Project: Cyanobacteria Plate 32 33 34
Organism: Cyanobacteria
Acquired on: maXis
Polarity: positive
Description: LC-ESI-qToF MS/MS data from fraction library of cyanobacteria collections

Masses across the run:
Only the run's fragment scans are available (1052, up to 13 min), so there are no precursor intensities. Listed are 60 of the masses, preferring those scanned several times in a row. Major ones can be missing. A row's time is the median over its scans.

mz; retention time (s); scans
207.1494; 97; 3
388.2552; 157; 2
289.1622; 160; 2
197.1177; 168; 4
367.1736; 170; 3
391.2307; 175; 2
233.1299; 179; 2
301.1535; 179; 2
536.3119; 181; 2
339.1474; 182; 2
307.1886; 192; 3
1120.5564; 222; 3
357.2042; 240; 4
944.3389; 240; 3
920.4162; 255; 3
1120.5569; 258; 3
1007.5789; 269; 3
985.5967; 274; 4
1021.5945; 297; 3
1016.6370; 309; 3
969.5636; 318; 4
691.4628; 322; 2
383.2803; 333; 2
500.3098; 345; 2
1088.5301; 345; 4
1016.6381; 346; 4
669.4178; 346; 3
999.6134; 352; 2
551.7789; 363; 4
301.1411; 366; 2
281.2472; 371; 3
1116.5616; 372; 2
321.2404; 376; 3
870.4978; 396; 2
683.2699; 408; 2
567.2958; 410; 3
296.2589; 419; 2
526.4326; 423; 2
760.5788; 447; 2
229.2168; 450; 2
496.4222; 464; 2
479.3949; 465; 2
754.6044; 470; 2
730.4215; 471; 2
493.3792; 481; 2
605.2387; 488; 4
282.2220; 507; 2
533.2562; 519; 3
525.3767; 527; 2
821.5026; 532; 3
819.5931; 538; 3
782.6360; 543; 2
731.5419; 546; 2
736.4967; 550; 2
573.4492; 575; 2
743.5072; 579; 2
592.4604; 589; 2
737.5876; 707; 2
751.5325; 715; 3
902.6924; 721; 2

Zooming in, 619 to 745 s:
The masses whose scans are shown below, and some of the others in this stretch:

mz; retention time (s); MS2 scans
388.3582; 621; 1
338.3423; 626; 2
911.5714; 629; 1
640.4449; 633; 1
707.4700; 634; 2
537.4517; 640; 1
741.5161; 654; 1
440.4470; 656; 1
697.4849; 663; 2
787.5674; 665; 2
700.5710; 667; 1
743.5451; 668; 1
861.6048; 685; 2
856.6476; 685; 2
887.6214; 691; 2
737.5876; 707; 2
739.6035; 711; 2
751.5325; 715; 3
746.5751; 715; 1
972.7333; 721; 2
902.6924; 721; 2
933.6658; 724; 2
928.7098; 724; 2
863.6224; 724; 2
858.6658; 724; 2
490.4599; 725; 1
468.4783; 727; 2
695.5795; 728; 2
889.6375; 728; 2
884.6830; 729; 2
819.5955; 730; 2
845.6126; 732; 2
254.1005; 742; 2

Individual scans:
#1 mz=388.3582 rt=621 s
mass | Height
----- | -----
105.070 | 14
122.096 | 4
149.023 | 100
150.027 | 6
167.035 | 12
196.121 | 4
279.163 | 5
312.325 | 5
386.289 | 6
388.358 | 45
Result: The ion is C26H46NO+. A better scan would help confirm this. Much of the strong signal is not assigned to this ion.

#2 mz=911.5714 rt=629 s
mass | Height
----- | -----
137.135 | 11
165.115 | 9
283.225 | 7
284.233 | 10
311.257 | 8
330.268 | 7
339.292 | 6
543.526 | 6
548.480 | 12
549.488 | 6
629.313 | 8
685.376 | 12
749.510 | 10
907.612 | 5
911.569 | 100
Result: Best ion formula, uncertain: C49H84O13P+. A better scan would help confirm this. (p = 0.71).
Peaks:
  911.569: C49H84O13P+ precursor
  749.510: C43H74O8P+
  549.488: C35H65O4+
  548.480: C35H64O4+•
  311.257: C19H35O3+
  283.225: C17H31O3+

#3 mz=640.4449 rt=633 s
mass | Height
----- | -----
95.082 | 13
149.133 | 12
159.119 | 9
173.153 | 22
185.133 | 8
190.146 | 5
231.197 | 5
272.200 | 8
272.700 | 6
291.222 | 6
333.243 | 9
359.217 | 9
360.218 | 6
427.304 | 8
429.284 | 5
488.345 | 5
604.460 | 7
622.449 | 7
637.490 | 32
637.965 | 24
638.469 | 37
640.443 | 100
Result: Fragments with one fitting formula: 149.133 C11H17+.

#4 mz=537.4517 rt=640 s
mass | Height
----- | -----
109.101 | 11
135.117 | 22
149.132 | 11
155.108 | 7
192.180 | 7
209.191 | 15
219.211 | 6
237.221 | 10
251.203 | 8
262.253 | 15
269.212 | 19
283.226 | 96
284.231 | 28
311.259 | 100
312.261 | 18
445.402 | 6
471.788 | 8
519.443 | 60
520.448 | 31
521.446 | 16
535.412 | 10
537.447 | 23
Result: The ion is C33H61O5+. (p = 1.00). Class: Glycerolipids.
Peaks:
  537.447: C33H61O5+ precursor
  520.448: C33H60O4+•
  519.443: C33H59O4+ loss of H2O
  445.402: C30H53O2+ loss of C3H8O3
  311.259: C19H35O3+
  283.226: C17H31O3+
  269.212: C16H29O3+
  237.221: C16H29O+
  219.211: C16H27+
  149.132: C11H17+
  135.117: C10H15+
  109.101: C8H13+

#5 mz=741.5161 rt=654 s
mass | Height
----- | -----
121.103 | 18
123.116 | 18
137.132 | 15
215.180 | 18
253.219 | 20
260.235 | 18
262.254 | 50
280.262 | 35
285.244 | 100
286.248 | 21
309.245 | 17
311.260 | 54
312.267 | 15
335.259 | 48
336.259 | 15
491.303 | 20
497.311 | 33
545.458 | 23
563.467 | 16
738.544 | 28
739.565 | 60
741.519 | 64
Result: Fragments with one fitting formula: 137.132 C10H17+, 123.116 C9H15+.

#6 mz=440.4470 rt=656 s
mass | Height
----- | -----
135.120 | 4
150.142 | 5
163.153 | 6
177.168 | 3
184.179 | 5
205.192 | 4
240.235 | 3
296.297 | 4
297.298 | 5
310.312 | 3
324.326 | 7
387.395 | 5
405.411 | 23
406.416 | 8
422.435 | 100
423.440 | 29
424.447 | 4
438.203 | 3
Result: The ion is C28H58NO2+. (p = 0.97).
Peaks:
  422.435: C28H56NO+ loss of H2O
  405.411: C28H53O+ loss of H2O + NH3
  387.395: C28H51+ loss of 2 H2O + NH3
  324.326: C21H42NO+

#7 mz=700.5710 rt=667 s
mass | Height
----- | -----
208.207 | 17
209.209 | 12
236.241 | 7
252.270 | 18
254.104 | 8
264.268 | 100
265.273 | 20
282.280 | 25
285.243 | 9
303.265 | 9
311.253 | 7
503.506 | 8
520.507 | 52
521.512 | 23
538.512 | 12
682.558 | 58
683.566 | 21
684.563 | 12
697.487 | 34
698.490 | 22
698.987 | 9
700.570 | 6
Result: Level 3: HexCer 18:1;O2/16:0 | C40H77NO8 | [M+H]+.
Peaks:
  700.570: C40H78NO8+ precursor
  682.558: C40H76NO7+ loss of H2O
  538.512: C38H66O+•
  520.507: C34H66NO2+
  285.243: C17H33O3+
  282.280: C18H36NO+
  264.268: C18H34N+
  252.270: C17H34N+
  208.207: C14H26N+

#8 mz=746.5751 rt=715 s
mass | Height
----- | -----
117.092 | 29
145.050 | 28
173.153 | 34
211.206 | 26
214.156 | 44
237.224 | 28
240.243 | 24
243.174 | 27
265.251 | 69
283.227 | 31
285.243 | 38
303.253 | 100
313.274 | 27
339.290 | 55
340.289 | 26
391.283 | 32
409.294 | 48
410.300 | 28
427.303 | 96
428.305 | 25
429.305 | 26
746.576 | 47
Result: Formula candidates: C41H81NO8P+ 0.15.

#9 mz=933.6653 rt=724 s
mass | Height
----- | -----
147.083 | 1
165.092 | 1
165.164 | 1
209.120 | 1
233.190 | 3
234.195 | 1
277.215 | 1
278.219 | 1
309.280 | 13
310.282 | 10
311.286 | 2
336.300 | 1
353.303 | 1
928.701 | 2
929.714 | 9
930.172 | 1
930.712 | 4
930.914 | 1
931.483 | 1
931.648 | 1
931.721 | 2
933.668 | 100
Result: Fragments with one fitting formula: 165.164 C12H21+, 165.092 C10H13O2+.

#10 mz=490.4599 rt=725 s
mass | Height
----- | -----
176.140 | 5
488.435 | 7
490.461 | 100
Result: The ion is C30H61NNaO2+. This ion alone may not settle the call.

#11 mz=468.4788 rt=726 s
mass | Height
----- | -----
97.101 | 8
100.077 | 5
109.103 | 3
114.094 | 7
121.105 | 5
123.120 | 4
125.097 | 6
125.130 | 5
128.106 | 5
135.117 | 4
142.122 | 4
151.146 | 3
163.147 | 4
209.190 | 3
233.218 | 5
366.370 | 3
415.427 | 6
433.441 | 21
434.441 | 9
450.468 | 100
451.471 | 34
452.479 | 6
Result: The ion is C30H62NO2+. (p = 0.98).
Peaks:
  450.468: C30H60NO+ loss of H2O
  433.441: C30H57O+ loss of H2O + NH3
  415.427: C30H55+ loss of 2 H2O + NH3
  163.147: C12H19+
  142.122: C8H16NO+
  135.117: C10H15+
  128.106: C7H14NO+
  125.097: C8H13O+
  97.101: C7H13+

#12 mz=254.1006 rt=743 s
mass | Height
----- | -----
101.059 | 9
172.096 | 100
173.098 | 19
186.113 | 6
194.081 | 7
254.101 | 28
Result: Ion C10H17NNaO5+, likely [M+Na]+ of C10H17NO5; structure open. (p = 0.91).
Possible structures for C10H17NO5 [M+Na]+ (probability):
  2-[acetyl(2-acetyloxyethyl)amino]ethyl acetate, CC(=O)OCCN(CCOC(C)=O)C(C)=O, p=0.42
  (2-acetamido-3-acetyloxybutyl) acetate, CC(=O)NC(COC(C)=O)C(C)OC(C)=O, p=0.04
  CC(=O)OCC(COC(C)=O)N(C)C(C)=O (in silico), p=0.03
  not listed, p=0.51
Peaks:
  254.101: C10H17NNaO5+ precursor
  194.081: C10H12NO3+
  186.113: C9H16NO3+ loss of CHNaO2
  172.096: C8H14NO3+ loss of C2H3NaO2
  101.059: C5H9O2+

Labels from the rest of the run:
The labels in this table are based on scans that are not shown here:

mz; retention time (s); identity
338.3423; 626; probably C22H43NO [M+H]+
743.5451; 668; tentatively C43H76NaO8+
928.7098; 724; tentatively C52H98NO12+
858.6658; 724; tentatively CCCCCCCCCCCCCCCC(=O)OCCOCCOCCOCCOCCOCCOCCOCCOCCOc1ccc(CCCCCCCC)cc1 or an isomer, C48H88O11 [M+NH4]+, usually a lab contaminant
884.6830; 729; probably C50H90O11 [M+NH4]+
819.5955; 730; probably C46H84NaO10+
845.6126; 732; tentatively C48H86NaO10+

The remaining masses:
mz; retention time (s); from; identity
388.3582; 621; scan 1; probably C26H46NO+ (the spectrum may be mixed)
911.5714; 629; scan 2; tentatively C49H84O13P+
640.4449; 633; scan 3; not assigned
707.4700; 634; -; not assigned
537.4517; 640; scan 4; C33H61O5+
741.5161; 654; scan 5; not assigned
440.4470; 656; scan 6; C28H58NO2+
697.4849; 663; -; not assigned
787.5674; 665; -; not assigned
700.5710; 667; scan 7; HexCer 18:1;O2/16:0, C40H77NO8 [M+H]+
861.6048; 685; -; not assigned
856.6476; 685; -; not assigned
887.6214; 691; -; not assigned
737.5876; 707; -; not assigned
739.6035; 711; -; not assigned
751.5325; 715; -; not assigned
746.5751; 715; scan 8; not assigned
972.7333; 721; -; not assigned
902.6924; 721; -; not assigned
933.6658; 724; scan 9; not assigned
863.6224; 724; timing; probably [M+Na]+ of the molecule that gives 858.6658 (C48H88O11), usually a lab contaminant
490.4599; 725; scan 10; probably C30H61NNaO2+
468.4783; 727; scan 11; C30H62NO2+
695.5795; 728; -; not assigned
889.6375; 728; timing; probably [M+Na]+ of the molecule that gives 884.6830 (C50H90O11)
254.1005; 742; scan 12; probably C10H17NO5 [M+Na]+

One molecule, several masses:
- At 724 s, 2 masses probably come from one molecule, tentatively CCCCCCCCCCCCCCCC(=O)OCCOCCOCCOCCOCCOCCOCCOCCOCCOc1ccc(CCCCCCCC)cc1 or an isomer (C48H88O11), usually a lab contaminant: 858.6658 [M+NH4]+ and 863.6224 [M+Na]+.
- At 729 s, 2 masses probably come from one molecule, C50H90O11: 884.6830 [M+NH4]+ and 889.6375 [M+Na]+.